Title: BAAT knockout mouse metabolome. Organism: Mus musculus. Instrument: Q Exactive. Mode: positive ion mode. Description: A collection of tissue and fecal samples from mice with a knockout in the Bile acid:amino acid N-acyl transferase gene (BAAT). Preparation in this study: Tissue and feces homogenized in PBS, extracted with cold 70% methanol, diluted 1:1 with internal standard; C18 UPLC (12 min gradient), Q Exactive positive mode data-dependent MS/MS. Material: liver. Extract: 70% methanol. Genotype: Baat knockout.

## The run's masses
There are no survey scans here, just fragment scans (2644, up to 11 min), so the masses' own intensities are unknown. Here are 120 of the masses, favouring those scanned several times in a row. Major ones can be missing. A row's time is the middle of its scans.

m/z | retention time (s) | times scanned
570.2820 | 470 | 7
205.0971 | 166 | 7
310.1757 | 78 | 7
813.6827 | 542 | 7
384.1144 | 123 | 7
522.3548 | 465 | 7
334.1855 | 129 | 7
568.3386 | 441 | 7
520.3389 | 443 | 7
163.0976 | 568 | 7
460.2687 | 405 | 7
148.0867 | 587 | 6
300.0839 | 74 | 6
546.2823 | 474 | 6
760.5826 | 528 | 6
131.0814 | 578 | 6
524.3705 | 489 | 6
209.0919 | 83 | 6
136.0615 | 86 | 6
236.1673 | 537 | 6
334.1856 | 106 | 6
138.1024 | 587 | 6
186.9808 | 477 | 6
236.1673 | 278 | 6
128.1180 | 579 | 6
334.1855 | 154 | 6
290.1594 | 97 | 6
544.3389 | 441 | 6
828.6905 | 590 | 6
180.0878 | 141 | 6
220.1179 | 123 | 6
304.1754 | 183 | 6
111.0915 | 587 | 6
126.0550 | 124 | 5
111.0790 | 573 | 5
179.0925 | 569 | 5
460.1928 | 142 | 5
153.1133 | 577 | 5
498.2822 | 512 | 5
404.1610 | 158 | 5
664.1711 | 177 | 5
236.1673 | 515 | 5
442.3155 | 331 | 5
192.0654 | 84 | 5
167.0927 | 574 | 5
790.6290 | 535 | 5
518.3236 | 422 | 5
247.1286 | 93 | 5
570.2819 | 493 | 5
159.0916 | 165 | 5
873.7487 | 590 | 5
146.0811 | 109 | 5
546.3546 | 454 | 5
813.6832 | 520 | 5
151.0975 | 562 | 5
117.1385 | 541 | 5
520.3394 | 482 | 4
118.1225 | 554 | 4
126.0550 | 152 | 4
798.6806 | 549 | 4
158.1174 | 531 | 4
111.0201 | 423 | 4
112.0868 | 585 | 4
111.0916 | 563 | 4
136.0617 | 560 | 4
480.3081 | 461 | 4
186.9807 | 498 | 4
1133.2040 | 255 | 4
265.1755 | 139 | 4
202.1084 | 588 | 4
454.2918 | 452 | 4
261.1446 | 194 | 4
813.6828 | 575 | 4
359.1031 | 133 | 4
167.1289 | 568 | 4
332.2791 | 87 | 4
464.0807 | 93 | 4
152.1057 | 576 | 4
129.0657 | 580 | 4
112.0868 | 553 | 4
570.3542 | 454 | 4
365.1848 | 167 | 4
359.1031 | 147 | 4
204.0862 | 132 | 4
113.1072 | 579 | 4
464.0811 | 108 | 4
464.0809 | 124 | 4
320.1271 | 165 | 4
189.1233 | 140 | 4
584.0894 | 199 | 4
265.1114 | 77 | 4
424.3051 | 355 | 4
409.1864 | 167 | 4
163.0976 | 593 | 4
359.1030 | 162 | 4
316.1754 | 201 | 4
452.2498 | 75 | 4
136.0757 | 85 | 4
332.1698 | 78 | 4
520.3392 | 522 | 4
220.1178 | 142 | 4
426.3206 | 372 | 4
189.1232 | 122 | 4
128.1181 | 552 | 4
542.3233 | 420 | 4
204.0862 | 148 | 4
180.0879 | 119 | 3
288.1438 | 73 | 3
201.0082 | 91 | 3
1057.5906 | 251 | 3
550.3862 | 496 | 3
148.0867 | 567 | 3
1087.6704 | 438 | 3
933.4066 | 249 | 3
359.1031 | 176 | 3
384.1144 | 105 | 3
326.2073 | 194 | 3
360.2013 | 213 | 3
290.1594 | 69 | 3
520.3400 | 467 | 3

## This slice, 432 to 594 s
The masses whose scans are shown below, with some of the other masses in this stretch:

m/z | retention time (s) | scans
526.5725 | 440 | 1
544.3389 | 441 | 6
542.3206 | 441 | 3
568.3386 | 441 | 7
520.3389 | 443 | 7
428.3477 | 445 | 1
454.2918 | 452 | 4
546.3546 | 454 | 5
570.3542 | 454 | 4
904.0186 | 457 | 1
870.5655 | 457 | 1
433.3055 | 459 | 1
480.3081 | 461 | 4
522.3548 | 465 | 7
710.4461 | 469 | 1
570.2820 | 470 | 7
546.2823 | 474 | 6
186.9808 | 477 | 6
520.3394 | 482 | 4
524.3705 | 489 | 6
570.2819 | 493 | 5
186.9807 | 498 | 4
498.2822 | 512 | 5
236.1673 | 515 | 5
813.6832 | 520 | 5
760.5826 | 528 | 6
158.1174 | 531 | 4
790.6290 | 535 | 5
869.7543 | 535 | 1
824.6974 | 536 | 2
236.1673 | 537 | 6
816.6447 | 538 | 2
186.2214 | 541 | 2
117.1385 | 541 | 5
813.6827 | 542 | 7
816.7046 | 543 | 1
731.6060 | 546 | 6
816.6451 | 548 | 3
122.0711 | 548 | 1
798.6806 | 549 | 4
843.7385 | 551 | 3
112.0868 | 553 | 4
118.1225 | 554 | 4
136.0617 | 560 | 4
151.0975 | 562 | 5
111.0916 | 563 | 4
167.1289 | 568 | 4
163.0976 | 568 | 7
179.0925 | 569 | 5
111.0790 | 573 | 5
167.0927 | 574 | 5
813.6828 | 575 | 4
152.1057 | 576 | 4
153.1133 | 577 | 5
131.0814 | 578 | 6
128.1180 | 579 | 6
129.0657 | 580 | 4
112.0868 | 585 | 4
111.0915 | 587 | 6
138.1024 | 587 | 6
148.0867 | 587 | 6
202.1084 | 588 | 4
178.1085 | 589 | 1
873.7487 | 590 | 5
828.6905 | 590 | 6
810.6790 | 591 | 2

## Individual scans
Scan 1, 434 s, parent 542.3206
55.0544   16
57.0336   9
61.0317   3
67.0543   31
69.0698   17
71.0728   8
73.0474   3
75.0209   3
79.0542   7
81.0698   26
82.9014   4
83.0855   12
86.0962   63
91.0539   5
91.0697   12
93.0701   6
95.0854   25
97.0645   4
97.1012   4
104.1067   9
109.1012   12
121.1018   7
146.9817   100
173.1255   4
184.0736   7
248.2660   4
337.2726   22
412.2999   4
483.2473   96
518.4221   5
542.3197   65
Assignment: Probably LPC 18:2, C26H50NO7P, as [M+Na]+.
Fragment ions: 55.0544 = C4H7+; 57.0336 = C3H5O+; 67.0543 = C5H7+; 69.0698 = C5H9+; 79.0542 = C6H7+; 81.0698 = C6H9+; 83.0855 = C6H11+; 86.0962 = C5H12N+; 91.0539 = C7H7+; 93.0701 = C7H9+; 95.0854 = C7H11+; 104.1067 = C5H14NO+; 109.1012 = C8H13+; 121.1018 = C9H13+; 146.9817 = C2H5NaO4P+; 337.2726 = C21H37O3+; 483.2473 = C23H41NaO7P+ (loss of C3H9N); 542.3197 = C26H50NNaO7P+ (precursor)

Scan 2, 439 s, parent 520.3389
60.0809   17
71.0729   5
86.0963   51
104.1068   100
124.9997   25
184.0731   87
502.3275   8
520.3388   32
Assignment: Comes out with scan 1, and the two masses fit one molecule, C26H50NO7P, as [M+Na]+ there and [M+H]+ here. lysophosphatidylcholine; LPC 18:2; C26H50NO7P; [M+H]+.
Fragment ions: 60.0809 = C3H10N+; 86.0963 = C5H12N+; 104.1068 = C5H14NO+; 124.9997 = C2H6O4P+; 184.0731 = C5H15NO4P+; 502.3275 = C26H49NO6P+ (loss of H2O); 520.3388 = C26H51NO7P+ (precursor)

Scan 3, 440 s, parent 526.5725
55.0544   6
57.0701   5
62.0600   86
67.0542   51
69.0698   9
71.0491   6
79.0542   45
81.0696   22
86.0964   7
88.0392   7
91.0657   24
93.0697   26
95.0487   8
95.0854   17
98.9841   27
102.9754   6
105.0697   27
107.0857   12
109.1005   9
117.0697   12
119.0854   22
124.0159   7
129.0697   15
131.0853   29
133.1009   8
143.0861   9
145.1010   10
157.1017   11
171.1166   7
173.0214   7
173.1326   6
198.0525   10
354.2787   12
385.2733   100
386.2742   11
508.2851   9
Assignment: Fragments with one fitting formula: 173.1326 C13H17+, 171.1166 C13H15+, 145.1010 C11H13+, 133.1009 C10H13+, 131.0853 C10H11+, 129.0697 C10H9+, 119.0854 C9H11+, 117.0697 C9H9+, 109.1005 C8H13+, 107.0857 C8H11+, 105.0697 C8H9+, 95.0854 C7H11+, 95.0487 C6H7O+, 93.0697 C7H9+, 88.0392 C3H6NO2+, 86.0964 C5H12N+, 81.0696 C6H9+, 79.0542 C6H7+, 71.0491 C4H7O+, 69.0698 C5H9+, 67.0542 C5H7+, 62.0600 C2H8NO+, 57.0701 C4H9+, 55.0544 C4H7+.

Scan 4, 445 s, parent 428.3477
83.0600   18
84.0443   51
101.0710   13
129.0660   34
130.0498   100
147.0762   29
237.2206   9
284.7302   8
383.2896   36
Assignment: Tentatively the lipid FA 18:1 amide of glutamine (C23H42N2O4, [M+NH4]+).
Fragment ions: 83.0600 = C4H7N2+; 84.0443 = C4H6NO+; 101.0710 = C4H9N2O+; 129.0660 = C5H9N2O2+; 130.0498 = C5H8NO3+; 147.0762 = C5H11N2O3+; 237.2206 = C16H29O+ (loss of C7H17N3O3); 383.2896 = C21H39N2O4+ (loss of C2H7N)

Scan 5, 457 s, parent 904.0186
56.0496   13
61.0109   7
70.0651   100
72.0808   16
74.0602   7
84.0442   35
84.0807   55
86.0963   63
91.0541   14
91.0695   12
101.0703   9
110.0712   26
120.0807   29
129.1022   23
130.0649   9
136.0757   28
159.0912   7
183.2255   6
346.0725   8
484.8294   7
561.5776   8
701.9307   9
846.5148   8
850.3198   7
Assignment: Fragments with one fitting formula: 159.0912 C10H11N2+, 136.0757 C8H10NO+, 130.0649 C9H8N+, 129.1022 C6H13N2O+, 120.0807 C8H10N+, 110.0712 C5H8N3+, 101.0703 C4H9N2O+, 91.0541 C7H7+, 86.0963 C5H12N+, 84.0807 C5H10N+, 84.0442 C4H6NO+, 74.0602 C3H8NO+, 72.0808 C4H10N+, 70.0651 C4H8N+, 56.0496 C3H6N+.

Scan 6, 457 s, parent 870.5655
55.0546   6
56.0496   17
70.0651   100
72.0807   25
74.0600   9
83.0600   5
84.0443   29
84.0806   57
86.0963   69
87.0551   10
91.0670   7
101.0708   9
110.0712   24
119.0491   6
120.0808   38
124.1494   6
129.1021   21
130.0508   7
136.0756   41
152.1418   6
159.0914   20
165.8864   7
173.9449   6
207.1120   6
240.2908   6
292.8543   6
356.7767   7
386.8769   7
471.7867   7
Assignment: Fragments with one fitting formula: 159.0914 C10H11N2+, 136.0756 C8H10NO+, 129.1021 C6H13N2O+, 120.0808 C8H10N+, 110.0712 C5H8N3+, 101.0708 C4H9N2O+, 87.0551 C3H7N2O+, 86.0963 C5H12N+, 84.0806 C5H10N+, 84.0443 C4H6NO+, 83.0600 C4H7N2+, 74.0600 C3H8NO+, 72.0807 C4H10N+, 70.0651 C4H8N+, 56.0496 C3H6N+, 55.0546 C4H7+.

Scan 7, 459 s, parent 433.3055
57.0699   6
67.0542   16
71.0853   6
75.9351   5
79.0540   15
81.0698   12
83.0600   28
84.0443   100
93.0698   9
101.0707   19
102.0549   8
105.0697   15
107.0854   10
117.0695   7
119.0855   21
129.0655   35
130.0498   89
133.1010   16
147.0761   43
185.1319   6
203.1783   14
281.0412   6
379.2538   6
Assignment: Likely formula C25H40N2O4 ([M+H]+, ion C25H41N2O4+).
Fragment ions: 57.0699 = C4H9+; 67.0542 = C5H7+; 71.0853 = C5H11+; 79.0540 = C6H7+; 81.0698 = C6H9+; 83.0600 = C4H7N2+; 84.0443 = C4H6NO+; 93.0698 = C7H9+; 101.0707 = C4H9N2O+; 102.0549 = C4H8NO2+; 105.0697 = C8H9+; 107.0854 = C8H11+; 117.0695 = C9H9+; 119.0855 = C9H11+; 129.0655 = C5H9N2O2+; 130.0498 = C5H8NO3+; 133.1010 = C10H13+; 147.0761 = C5H11N2O3+; 185.1319 = C14H17+; 203.1783 = C15H23+

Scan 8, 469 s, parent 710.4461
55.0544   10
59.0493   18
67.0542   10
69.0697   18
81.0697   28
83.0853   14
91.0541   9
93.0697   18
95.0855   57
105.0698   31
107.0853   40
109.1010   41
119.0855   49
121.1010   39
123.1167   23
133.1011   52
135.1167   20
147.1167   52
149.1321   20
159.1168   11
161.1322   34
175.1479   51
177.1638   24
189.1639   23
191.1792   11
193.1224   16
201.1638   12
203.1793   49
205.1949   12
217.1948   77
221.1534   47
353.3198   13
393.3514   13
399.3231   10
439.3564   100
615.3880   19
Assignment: Likely formula C38H60O11 ([M+NH4]+, ion C38H64NO11+).
Fragment ions: 55.0544 = C4H7+; 59.0493 = C3H7O+; 67.0542 = C5H7+; 69.0697 = C5H9+; 81.0697 = C6H9+; 83.0853 = C6H11+; 91.0541 = C7H7+; 93.0697 = C7H9+; 95.0855 = C7H11+; 105.0698 = C8H9+; 107.0853 = C8H11+; 109.1010 = C8H13+; 119.0855 = C9H11+; 121.1010 = C9H13+; 123.1167 = C9H15+; 133.1011 = C10H13+; 135.1167 = C10H15+; 147.1167 = C11H15+; 149.1321 = C11H17+; 159.1168 = C12H15+; 161.1322 = C12H17+; 175.1479 = C13H19+; 177.1638 = C13H21+; 189.1639 = C14H21+; 191.1792 = C14H23+; 193.1224 = C12H17O2+; 201.1638 = C15H21+; 203.1793 = C15H23+; 205.1949 = C15H25+; 217.1948 = C16H25+; 221.1534 = C14H21O2+; 353.3198 = C26H41+; 393.3514 = C29H45+; 439.3564 = C30H47O2+; 615.3880 = C36H55O8+

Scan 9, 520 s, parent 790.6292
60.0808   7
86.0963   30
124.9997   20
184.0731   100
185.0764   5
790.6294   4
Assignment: [M+H]+ of PC 36:0, C44H88NO8P (rule-based lipid annotation).
Fragment ions: 60.0808 = C3H10N+; 86.0963 = C5H12N+; 124.9997 = C2H6O4P+; 184.0731 = C5H15NO4P+; 790.6294 = C44H89NO8P+ (precursor)

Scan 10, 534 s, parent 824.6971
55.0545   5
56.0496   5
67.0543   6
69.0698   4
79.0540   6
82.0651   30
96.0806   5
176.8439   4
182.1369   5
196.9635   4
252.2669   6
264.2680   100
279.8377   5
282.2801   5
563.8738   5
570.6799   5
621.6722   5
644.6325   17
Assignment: Fragments are those of a hexosylceramide. Mass fits HexCer 18:1;O2/25:1, C49H93NO8, as [M+H]+. Double-bond positions are not determined.
Fragment ions: 55.0545 = C4H7+; 56.0496 = C3H6N+; 67.0543 = C5H7+; 69.0698 = C5H9+; 79.0540 = C6H7+; 82.0651 = C5H8N+; 96.0806 = C6H10N+; 264.2680 = C18H34N+; 644.6325 = C43H82NO2+ (loss of C6H12O6)

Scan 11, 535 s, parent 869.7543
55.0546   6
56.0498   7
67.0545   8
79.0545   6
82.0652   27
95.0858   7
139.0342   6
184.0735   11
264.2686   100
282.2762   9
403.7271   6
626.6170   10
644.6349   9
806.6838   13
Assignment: Fragments with one fitting formula: 95.0858 C7H11+, 82.0652 C5H8N+, 79.0545 C6H7+, 67.0545 C5H7+, 56.0498 C3H6N+, 55.0546 C4H7+.

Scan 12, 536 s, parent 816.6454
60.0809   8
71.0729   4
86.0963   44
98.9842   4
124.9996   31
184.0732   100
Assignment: PC 38:1, C46H90NO8P, [M+H]+; phosphatidylcholine by its class-specific fragments.
Fragment ions: 60.0809 = C3H10N+; 86.0963 = C5H12N+; 98.9842 = H4O4P+; 124.9996 = C2H6O4P+; 184.0732 = C5H15NO4P+

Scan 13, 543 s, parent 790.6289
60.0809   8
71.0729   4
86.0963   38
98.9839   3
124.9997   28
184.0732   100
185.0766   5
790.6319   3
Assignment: Lipid: PC 36:0 (C44H88NO8P, [M+H]+).
Fragment ions: 60.0809 = C3H10N+; 86.0963 = C5H12N+; 124.9997 = C2H6O4P+; 184.0732 = C5H15NO4P+; 790.6319 = C44H89NO8P+ (precursor)

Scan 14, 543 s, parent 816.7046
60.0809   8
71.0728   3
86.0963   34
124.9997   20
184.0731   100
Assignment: Fragments with one fitting formula: 86.0963 C5H12N+, 60.0809 C3H10N+.

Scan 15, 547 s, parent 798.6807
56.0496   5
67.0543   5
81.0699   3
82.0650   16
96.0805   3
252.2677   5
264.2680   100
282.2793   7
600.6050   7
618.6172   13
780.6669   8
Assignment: [M+H]+ of HexCer 18:1;O2/23:0, C47H91NO8 (rule-based lipid annotation).
Fragment ions: 56.0496 = C3H6N+; 67.0543 = C5H7+; 82.0650 = C5H8N+; 252.2677 = C17H34N+; 264.2680 = C18H34N+; 282.2793 = C18H36NO+; 600.6050 = C41H78NO+ (loss of C6H14O7); 618.6172 = C41H80NO2+ (loss of C6H12O6)

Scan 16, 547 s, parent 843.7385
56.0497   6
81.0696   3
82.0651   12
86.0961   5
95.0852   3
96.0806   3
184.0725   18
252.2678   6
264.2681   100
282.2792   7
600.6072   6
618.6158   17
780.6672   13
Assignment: Likely formula C49H95NO8 ([M+NH4]+, ion C49H99N2O8+).
Fragment ions: 56.0497 = C3H6N+; 82.0651 = C5H8N+; 86.0961 = C5H12N+; 252.2678 = C17H34N+; 264.2681 = C18H34N+; 282.2792 = C18H36NO+; 618.6158 = C41H80NO2+; 780.6672 = C47H90NO7+

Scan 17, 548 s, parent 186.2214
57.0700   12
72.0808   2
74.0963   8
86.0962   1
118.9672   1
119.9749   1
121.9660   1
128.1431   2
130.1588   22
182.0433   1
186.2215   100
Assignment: The ion is C12H28N+. Class: Organonitrogen compounds.
Fragment ions: 57.0700 = C4H9+ (loss of C8H19N); 72.0808 = C4H10N+ (loss of C8H18); 74.0963 = C4H12N+ (loss of C8H16); 128.1431 = C8H18N+ (loss of C4H10); 130.1588 = C8H20N+ (loss of C4H8); 186.2215 = C12H28N+ (precursor)

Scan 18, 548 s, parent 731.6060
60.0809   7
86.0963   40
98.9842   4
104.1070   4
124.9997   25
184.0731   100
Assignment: [M+H]+ of SM 36:1;O2, C41H83N2O6P (rule-based lipid annotation). Only the total of carbons and double bonds is known.
Fragment ions: 60.0809 = C3H10N+; 86.0963 = C5H12N+; 124.9997 = C2H6O4P+; 184.0731 = C5H15NO4P+

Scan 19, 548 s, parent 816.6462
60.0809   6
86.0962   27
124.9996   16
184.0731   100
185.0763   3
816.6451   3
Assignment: Fragments are those of a phosphatidylcholine. Mass fits PC 38:1, C46H90NO8P, as [M+H]+. Only the total of carbons and double bonds is known.
Fragment ions: 60.0809 = C3H10N+; 86.0962 = C5H12N+; 124.9996 = C2H6O4P+; 184.0731 = C5H15NO4P+; 816.6451 = C46H91NO8P+ (precursor)

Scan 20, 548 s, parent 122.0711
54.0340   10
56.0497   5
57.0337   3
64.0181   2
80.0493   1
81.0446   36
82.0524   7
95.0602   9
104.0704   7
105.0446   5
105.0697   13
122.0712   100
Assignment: The ion is C6H8N3+.
Fragment ions: 54.0340 = C3H4N+ (loss of C3H4N2); 56.0497 = C3H6N+ (loss of C3H2N2); 64.0181 = C4H2N+ (loss of C2H6N2); 80.0493 = C5H6N+ (loss of CH2N2); 81.0446 = C4H5N2+ (loss of C2H3N); 95.0602 = C5H7N2+ (loss of HCN); 105.0446 = C6H5N2+ (loss of NH3); 122.0712 = C6H8N3+ (precursor)

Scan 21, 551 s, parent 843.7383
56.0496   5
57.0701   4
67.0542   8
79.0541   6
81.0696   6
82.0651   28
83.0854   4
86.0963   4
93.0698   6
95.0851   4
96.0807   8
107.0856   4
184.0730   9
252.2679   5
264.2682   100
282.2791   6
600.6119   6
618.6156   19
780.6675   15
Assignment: Likely formula C49H95NO8 ([M+NH4]+, ion C49H99N2O8+).
Fragment ions: 56.0496 = C3H6N+; 57.0701 = C4H9+; 67.0542 = C5H7+; 79.0541 = C6H7+; 81.0696 = C6H9+; 82.0651 = C5H8N+; 86.0963 = C5H12N+; 93.0698 = C7H9+; 95.0851 = C7H11+; 96.0807 = C6H10N+; 107.0856 = C8H11+; 252.2679 = C17H34N+; 264.2682 = C18H34N+; 282.2791 = C18H36NO+; 618.6156 = C41H80NO2+; 780.6675 = C47H90NO7+

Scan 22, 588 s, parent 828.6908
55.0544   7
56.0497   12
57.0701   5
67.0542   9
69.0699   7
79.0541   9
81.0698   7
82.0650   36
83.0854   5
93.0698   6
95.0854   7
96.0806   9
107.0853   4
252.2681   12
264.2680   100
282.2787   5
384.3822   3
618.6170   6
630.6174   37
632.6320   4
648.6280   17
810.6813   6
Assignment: Likely formula C48H93NO9 ([M+H]+, ion C48H94NO9+).
Fragment ions: 55.0544 = C4H7+; 56.0497 = C3H6N+; 57.0701 = C4H9+; 67.0542 = C5H7+; 69.0699 = C5H9+; 79.0541 = C6H7+; 81.0698 = C6H9+; 82.0650 = C5H8N+; 83.0854 = C6H11+; 93.0698 = C7H9+; 95.0854 = C7H11+; 96.0806 = C6H10N+; 252.2681 = C17H34N+; 264.2680 = C18H34N+; 282.2787 = C18H36NO+; 618.6170 = C41H80NO2+; 630.6174 = C42H80NO2+ (loss of C6H14O7); 632.6320 = C42H82NO2+ (loss of C6H12O7); 648.6280 = C42H82NO3+ (loss of C6H12O6); 810.6813 = C48H92NO8+ (loss of H2O)

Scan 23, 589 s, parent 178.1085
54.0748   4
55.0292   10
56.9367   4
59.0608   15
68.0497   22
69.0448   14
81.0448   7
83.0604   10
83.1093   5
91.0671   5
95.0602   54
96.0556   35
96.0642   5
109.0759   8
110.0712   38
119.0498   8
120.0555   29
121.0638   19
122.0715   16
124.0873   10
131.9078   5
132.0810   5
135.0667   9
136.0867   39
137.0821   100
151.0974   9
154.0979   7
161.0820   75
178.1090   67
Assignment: The ion is C8H12N5+.
Fragment ions: 55.0292 = C2H3N2+ (loss of C6H9N3); 59.0608 = C2H7N2+ (loss of C6H5N3); 68.0497 = C4H6N+ (loss of C4H6N4); 69.0448 = C3H5N2+ (loss of C5H7N3); 81.0448 = C4H5N2+ (loss of C4H7N3); 83.0604 = C4H7N2+ (loss of C4H5N3); 95.0602 = C5H7N2+ (loss of C3H5N3); 96.0556 = C4H6N3+ (loss of C4H6N2); 109.0759 = C6H9N2+ (loss of C2H3N3); 110.0712 = C5H8N3+ (loss of C3H4N2); 120.0555 = C6H6N3+ (loss of C2H6N2); 121.0638 = C6H7N3+•; 122.0715 = C6H8N3+ (loss of C2H4N2); 124.0873 = C6H10N3+ (loss of C2H2N2); 135.0667 = C6H7N4+ (loss of C2H5N); 136.0867 = C7H10N3+ (loss of CH2N2); 137.0821 = C6H9N4+ (loss of C2H3N); 151.0974 = C7H11N4+ (loss of HCN); 161.0820 = C8H9N4+ (loss of NH3); 178.1090 = C8H12N5+ (precursor)

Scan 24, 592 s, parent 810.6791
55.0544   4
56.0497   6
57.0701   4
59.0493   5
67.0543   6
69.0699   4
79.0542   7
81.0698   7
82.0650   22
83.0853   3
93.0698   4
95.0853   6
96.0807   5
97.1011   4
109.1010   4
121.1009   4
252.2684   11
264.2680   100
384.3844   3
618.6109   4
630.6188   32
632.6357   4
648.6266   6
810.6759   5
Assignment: Comes out with scan 22, and together they fit one molecule, C48H93NO9, as [M+H]+ there and [M+H-H2O]+ here. From this scan alone: HexCer 18:1;O2/24:1, C48H91NO8, [M+H]+; hexosylceramide by its class-specific fragments. Double-bond positions are not determined.
Fragment ions: 55.0544 = C4H7+; 56.0497 = C3H6N+; 59.0493 = C3H7O+; 67.0543 = C5H7+; 69.0699 = C5H9+; 79.0542 = C6H7+; 81.0698 = C6H9+; 82.0650 = C5H8N+; 93.0698 = C7H9+; 95.0853 = C7H11+; 96.0807 = C6H10N+; 252.2684 = C17H34N+; 264.2680 = C18H34N+; 630.6188 = C42H80NO2+ (loss of C6H12O6); 648.6266 = C42H82NO3+ (loss of C6H10O5); 810.6759 = C48H92NO8+ (precursor)

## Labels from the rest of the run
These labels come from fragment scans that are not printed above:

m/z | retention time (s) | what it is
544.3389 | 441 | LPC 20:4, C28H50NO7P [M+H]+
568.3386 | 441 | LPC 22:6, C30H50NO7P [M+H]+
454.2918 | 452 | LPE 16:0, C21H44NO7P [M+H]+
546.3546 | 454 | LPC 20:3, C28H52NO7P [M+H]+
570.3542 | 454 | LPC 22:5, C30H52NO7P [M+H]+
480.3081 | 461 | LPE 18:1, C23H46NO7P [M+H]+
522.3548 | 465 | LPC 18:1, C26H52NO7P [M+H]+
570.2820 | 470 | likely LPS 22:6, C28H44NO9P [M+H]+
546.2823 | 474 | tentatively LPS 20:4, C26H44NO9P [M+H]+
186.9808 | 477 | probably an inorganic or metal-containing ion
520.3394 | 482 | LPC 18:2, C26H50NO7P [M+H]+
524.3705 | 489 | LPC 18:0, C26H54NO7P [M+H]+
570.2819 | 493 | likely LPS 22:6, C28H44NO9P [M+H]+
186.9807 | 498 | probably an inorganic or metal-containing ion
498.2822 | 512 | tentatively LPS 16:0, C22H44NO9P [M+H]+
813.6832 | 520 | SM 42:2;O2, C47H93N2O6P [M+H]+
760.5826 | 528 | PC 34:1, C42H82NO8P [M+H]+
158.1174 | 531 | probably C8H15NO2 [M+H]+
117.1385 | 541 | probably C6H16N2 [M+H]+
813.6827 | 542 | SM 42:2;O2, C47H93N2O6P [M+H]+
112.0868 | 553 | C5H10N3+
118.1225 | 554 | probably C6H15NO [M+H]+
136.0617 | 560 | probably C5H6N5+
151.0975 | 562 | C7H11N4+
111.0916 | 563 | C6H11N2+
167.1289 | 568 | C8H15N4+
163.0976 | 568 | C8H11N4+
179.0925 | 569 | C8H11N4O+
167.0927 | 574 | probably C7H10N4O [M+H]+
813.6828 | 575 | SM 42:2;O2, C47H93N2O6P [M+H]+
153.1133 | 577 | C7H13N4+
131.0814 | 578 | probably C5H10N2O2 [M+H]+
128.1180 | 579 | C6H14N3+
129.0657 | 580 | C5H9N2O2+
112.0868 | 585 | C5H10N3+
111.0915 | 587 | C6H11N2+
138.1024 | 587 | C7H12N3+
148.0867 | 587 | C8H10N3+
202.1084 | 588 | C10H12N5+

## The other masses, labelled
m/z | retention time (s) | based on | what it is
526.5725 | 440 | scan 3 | not assigned
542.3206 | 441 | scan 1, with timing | probably [M+Na]+ of the molecule that gives 520.3389 (LPC 18:2)
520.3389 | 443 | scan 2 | LPC 18:2, C26H50NO7P [M+H]+
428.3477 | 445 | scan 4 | tentatively FA 18:1 amide of glutamine, C23H42N2O4 [M+NH4]+
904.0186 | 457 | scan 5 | not assigned
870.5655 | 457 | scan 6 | not assigned
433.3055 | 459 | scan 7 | probably C25H40N2O4 [M+H]+
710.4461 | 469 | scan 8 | probably C38H60O11 [M+NH4]+
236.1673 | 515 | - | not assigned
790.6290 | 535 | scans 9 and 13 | PC 36:0, C44H88NO8P [M+H]+
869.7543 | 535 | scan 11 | not assigned
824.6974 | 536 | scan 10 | HexCer 18:1;O2/25:1, C49H93NO8 [M+H]+
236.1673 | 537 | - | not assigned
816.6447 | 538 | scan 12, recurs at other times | PC 38:1, C46H90NO8P [M+H]+ (perhaps background, or a peak's tail)
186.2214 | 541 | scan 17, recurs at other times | C12H28N+ (perhaps background, or a peak's tail)
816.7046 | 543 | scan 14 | not assigned
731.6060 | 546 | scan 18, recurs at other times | SM 36:1;O2, C41H83N2O6P [M+H]+ (perhaps background, or a peak's tail)
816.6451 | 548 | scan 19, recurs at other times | PC 38:1, C46H90NO8P [M+H]+ (perhaps background, or a peak's tail)
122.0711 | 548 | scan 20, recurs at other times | C6H8N3+ (perhaps background, or a peak's tail)
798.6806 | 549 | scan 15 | HexCer 18:1;O2/23:0, C47H91NO8 [M+H]+
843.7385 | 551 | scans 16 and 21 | probably C49H95NO8 [M+NH4]+
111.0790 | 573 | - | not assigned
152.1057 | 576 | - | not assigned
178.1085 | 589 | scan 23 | C8H12N5+
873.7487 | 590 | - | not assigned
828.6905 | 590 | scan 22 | probably C48H93NO9 [M+H]+
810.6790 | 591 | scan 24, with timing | HexCer 18:1;O2/24:1, C48H91NO8 [M+H]+, though it may just be [M+H-H2O]+ of the molecule that gives 828.6905 (C48H93NO9)

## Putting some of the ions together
- At 443 s, 2 masses probably come from one molecule, LPC 18:2 (C26H50NO7P): 520.3389 [M+H]+ and 542.3206 [M+Na]+.